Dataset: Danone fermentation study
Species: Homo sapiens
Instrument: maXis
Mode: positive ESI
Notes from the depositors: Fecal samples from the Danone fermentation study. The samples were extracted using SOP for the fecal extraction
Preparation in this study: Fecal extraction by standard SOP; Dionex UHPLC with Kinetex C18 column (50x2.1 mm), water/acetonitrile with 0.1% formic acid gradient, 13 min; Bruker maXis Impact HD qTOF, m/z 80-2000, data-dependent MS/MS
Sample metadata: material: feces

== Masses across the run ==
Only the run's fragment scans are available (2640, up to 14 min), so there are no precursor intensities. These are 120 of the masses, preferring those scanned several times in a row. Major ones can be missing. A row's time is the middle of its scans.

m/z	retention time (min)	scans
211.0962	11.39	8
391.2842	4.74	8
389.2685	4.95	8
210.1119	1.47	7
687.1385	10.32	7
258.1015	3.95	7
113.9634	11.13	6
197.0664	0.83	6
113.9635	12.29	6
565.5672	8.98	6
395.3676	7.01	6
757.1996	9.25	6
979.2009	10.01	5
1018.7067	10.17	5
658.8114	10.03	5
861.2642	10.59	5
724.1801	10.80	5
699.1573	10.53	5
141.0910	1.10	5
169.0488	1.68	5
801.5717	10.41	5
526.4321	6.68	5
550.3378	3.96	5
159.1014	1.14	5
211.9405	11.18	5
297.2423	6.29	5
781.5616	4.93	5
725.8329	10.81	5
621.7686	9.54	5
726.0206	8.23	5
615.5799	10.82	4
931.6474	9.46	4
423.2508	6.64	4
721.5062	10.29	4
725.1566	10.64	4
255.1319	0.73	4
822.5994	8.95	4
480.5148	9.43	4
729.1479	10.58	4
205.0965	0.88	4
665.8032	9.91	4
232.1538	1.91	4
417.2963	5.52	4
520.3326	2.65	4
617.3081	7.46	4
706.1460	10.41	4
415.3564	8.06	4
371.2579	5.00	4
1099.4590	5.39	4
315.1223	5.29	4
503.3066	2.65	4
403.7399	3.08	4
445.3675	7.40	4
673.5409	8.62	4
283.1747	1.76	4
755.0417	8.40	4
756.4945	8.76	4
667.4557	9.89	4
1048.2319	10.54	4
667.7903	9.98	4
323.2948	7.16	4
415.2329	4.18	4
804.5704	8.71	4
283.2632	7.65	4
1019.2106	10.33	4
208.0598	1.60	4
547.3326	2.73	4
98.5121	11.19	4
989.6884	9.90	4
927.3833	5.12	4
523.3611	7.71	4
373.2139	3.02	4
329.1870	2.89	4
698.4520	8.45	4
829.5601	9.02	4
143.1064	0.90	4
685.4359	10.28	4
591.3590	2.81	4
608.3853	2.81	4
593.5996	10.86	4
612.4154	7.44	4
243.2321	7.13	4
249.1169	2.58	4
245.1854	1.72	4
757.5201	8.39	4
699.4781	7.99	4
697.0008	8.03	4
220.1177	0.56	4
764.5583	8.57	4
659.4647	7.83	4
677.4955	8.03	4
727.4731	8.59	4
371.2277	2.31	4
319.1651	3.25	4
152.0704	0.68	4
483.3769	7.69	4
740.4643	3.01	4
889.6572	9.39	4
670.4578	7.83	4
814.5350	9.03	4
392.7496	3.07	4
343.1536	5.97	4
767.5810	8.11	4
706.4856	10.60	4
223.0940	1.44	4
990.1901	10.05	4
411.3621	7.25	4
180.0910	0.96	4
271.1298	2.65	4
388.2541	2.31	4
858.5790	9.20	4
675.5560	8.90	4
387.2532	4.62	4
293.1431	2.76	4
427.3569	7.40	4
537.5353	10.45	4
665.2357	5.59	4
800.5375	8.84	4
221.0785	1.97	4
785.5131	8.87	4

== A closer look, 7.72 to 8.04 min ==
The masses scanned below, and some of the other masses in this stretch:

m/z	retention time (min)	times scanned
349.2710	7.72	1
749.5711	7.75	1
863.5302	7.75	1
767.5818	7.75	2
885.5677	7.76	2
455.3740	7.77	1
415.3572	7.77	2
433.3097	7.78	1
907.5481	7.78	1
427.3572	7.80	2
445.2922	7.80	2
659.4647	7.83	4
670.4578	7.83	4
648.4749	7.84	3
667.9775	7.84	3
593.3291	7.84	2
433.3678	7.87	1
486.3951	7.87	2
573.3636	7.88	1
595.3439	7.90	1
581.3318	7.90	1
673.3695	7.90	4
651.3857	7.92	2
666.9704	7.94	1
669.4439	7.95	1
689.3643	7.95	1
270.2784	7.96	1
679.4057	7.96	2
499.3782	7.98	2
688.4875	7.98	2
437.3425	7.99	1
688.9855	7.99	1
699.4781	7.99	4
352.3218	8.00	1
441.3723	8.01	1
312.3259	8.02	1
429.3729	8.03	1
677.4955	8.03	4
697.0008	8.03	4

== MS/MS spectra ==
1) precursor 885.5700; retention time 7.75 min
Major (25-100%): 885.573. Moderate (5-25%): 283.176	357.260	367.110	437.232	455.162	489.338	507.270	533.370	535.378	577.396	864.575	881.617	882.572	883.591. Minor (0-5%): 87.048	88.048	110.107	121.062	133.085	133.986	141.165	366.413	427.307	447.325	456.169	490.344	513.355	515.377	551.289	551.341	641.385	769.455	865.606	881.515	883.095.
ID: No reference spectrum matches. No confident formula.

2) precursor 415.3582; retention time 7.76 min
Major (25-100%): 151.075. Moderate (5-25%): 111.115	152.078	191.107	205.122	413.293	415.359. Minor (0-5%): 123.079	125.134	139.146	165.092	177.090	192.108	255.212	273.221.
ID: Best ion formula, uncertain: C28H47O2+. A better scan would help confirm this.
Peaks: 151.075: C9H11O2+; 191.107: C12H15O2+; 205.122: C13H17O2+; 415.359: C28H47O2+ precursor
Structure candidates for C28H46O2 [M+H]+, most likely first: 5% CC(C)=CCCC(C)CCCC(C)CCCC1(C)CCc2cc(O)c(C)c(C)c2O1; 3% CC(C)=CCCC(C)CCCC(C)CCCC1(C)CCc2c(C)c(O)cc(C)c2O1; 3% CC(=CCCC1(C)CCc2cc(O)c(C)c(C)c2O1)CCCC(C)CCCC(C)C; 3% CC(=CCCC(C)CCCC1(C)CCc2c(C)c(O)cc(C)c2O1)CCCC(C)C; 3% CC(=CCCC(C)CCCC1(C)CCc2cc(O)c(C)c(C)c2O1)CCCC(C)C; 83% not listed

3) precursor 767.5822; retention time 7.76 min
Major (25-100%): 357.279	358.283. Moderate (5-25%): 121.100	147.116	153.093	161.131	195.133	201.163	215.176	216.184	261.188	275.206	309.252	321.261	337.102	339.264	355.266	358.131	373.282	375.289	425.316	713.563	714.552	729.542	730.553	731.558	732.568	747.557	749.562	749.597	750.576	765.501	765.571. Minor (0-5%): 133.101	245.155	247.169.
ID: C48H79O7+; most likely C48H78O7 as [M+H]+. No structure assigned.
Peaks: 121.100: C9H13+; 133.101: C10H13+; 147.116: C11H15+; 201.163: C15H21+; 247.169: C16H23O2+; 357.279: C24H37O2+; 375.289: C24H39O3+; 731.558: C48H75O5+ loss of 2 H2O

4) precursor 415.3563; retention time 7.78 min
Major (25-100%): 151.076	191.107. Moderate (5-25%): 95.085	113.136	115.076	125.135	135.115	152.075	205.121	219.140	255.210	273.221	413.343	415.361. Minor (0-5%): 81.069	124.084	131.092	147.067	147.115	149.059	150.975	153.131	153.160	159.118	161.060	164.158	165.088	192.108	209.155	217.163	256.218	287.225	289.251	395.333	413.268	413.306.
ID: Best ion formula, uncertain: C28H47O2+.
Peaks: 95.085: C7H11+; 115.076: C6H11O2+; 151.076: C9H11O2+; 159.118: C12H15+; 191.107: C12H15O2+; 205.121: C13H17O2+; 255.210: C19H27+; 273.221: C19H29O+; 415.361: C28H47O2+ precursor
Structure candidates for C28H46O2 [M+H]+, most likely first: 14% dehydro-gamma-tocopherol, Cc1c(O)cc2c(c1C)OC(C)(CCCC(C)CCCC(C)CCCC(C)C)C=C2; 10% CC(=CCCC(C)CCCC1(C)CCc2cc(O)c(C)c(C)c2O1)CCCC(C)C; 10% CC(=CCCC1(C)CCc2cc(O)c(C)c(C)c2O1)CCCC(C)CCCC(C)C; 6% CC(C)=CCCC(C)CCCC(C)CCCC1(C)CCc2cc(O)c(C)c(C)c2O1; 6% CC(C)=CCCC(C)CCCC(C)CCCC1(C)CCc2c(C)c(O)cc(C)c2O1; 54% not listed

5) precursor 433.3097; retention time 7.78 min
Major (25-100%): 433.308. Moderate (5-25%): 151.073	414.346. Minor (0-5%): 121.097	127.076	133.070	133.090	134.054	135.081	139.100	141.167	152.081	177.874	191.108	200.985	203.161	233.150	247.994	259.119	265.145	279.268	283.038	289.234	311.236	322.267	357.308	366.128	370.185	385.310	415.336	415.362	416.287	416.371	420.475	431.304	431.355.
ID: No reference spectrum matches. No confident formula. Fragments with one fitting formula: 152.081 C7H10N3O+, 135.081 C9H11O+, 127.076 C7H11O2+, 121.097 C4H13N2O2+.

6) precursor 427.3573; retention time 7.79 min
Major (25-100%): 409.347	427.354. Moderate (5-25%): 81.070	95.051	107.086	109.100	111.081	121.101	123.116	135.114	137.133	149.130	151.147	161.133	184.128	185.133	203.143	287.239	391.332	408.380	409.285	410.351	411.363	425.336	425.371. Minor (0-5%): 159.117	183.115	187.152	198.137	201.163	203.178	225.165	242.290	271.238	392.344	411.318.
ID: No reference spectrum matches. Ranked ion formulas (unconfirmed): C29H47O2+ 0.96. Under C29H47O2+: fragment formulas: 409.347 C29H45O+, 203.143 C14H19O+, 201.163 C15H21+, 185.133 C14H17+, 161.133 C12H17+, 159.117 C12H15+, 151.147 C11H19+, 137.133 C10H17+, 123.116 C9H15+, 121.101 C9H13+, 111.081 C7H11O+, 109.100 C8H13+, 107.086 C8H11+, 81.070 C6H9+. Precursor loses H2O to 409.347.

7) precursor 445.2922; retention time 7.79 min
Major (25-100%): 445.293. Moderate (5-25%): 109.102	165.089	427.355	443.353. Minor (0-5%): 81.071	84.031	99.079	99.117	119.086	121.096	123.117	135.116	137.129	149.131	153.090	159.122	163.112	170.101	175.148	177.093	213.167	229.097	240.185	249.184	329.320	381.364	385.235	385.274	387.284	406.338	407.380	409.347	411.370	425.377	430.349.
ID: Best ion formula, uncertain: C25H42NaO5+. Another ion of the same compound would help confirm this.

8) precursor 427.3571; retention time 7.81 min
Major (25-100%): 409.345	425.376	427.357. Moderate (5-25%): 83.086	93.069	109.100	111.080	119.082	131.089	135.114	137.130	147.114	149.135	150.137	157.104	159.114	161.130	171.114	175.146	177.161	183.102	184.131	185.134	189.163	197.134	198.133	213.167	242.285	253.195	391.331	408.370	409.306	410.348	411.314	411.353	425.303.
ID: The ion is C29H47O2+.

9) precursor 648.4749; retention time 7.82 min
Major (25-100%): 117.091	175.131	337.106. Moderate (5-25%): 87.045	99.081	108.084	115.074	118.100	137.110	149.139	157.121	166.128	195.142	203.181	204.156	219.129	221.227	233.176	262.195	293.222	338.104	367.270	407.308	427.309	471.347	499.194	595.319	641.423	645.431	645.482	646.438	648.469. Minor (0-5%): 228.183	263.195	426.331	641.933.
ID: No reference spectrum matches. No confident formula. Fragments with one fitting formula: 149.139 C5H17N4O+, 117.091 C6H13O2+.

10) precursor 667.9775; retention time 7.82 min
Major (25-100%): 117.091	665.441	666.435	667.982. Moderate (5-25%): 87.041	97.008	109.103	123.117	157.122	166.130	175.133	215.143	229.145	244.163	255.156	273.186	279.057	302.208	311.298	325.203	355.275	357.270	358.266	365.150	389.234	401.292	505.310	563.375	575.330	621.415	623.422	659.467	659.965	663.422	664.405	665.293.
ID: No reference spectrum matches. No confident formula. Fragments with one fitting formula: 123.117 C9H15+, 117.091 C6H13O2+.

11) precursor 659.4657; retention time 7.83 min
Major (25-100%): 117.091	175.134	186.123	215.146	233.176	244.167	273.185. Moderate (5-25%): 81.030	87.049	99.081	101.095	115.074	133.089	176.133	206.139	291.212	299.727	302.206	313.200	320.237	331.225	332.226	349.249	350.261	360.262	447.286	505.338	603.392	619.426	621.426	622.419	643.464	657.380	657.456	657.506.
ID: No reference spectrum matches. No confident formula. Fragments with one fitting formula: 117.091 C6H13O2+, 99.081 C6H11O+.

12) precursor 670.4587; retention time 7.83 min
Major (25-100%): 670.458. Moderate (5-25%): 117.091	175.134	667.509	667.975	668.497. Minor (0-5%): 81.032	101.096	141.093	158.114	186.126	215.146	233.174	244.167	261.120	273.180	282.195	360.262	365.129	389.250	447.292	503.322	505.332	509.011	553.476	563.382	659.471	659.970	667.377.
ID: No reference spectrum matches. No confident formula. Fragments with one fitting formula: 117.091 C6H13O2+, 101.096 C6H13O+.

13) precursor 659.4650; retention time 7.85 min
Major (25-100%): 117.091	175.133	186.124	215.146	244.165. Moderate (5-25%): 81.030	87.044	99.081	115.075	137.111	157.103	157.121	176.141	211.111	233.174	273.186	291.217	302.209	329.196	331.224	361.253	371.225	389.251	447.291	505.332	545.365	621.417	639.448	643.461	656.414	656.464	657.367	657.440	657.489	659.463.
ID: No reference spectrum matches. No confident formula. Fragments with one fitting formula: 117.091 C6H13O2+, 115.075 C6H11O2+, 99.081 C6H11O+, 87.044 C4H7O2+.

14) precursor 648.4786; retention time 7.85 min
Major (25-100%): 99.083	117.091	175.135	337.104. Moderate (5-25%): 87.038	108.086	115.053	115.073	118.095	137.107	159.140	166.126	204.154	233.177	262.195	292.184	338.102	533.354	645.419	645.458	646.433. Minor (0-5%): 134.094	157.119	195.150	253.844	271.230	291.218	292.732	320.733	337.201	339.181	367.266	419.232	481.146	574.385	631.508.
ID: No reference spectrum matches. No confident formula. Fragments with one fitting formula: 137.107 C8H13N2+, 117.091 C6H13O2+.

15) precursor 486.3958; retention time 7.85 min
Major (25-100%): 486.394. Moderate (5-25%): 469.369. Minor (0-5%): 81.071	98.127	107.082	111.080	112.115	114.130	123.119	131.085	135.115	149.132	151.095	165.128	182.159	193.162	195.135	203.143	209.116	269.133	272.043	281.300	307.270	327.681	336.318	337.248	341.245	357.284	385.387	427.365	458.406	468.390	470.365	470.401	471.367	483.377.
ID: Best ion formula, uncertain: C31H52NO3+. A better scan would help confirm this.

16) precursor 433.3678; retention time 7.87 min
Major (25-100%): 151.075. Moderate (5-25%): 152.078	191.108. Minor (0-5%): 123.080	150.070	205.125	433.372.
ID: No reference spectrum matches. Ranked ion formulas (unconfirmed): C28H49O3+ 0.37.

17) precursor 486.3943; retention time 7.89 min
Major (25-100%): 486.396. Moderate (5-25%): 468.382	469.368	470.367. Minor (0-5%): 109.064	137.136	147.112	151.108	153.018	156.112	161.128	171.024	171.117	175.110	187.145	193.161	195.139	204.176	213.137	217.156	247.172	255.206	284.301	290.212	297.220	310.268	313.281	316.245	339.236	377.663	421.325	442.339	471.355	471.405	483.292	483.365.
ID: Best ion formula, uncertain: C31H52NO3+.

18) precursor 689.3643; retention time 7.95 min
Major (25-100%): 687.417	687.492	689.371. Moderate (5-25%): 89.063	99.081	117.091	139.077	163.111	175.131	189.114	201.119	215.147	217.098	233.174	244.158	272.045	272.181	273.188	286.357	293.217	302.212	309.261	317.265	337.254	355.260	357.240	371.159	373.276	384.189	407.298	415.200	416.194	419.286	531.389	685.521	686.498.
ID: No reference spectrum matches. No confident formula. Fragments with one fitting formula: 117.091 C6H13O2+, 99.081 C6H11O+.

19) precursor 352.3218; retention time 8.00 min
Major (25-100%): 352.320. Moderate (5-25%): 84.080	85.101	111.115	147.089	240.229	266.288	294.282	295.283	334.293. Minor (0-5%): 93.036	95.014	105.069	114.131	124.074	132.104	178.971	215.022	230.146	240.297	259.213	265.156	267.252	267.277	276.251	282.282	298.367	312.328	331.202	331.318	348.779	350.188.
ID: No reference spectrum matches. No confident formula. Fragments with one fitting formula: 85.101 C6H13+, 84.080 C5H10N+. Commonly read as 84.080 (lysine or pipecolate immonium), though other structures fit.

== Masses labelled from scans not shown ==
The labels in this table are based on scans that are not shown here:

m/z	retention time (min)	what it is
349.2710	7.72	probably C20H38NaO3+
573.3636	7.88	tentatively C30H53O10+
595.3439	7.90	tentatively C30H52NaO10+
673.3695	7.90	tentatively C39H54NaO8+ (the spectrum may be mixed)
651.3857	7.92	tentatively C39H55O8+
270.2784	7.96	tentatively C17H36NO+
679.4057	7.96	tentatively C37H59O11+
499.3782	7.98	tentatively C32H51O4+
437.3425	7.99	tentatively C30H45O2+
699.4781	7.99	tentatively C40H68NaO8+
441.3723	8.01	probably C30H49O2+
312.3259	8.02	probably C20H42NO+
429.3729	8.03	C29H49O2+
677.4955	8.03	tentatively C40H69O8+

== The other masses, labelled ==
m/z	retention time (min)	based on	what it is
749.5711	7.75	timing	probably [M+H-H2O]+ of the molecule that gives 767.5818 (C48H78O7)
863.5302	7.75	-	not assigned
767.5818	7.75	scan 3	probably C48H78O7 [M+H]+
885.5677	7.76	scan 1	not assigned
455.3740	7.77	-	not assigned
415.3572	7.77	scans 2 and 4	tentatively C28H47O2+
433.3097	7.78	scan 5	not assigned
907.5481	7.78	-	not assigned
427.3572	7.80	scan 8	probably C29H47O2+
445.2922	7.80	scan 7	tentatively C25H42NaO5+
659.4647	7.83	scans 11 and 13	not assigned
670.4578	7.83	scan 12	not assigned
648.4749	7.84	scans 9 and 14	not assigned
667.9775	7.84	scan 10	not assigned
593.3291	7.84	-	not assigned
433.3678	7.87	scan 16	not assigned
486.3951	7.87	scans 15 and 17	tentatively C31H52NO3+
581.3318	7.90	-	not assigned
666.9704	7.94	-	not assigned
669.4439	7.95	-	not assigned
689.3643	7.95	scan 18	not assigned
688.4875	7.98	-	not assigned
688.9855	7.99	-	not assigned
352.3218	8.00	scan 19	not assigned
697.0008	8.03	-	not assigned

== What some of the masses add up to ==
- At 7.75 min, 2 masses probably come from one molecule, C48H78O7: 767.5818 [M+H]+ and 749.5711 [M+H-H2O]+.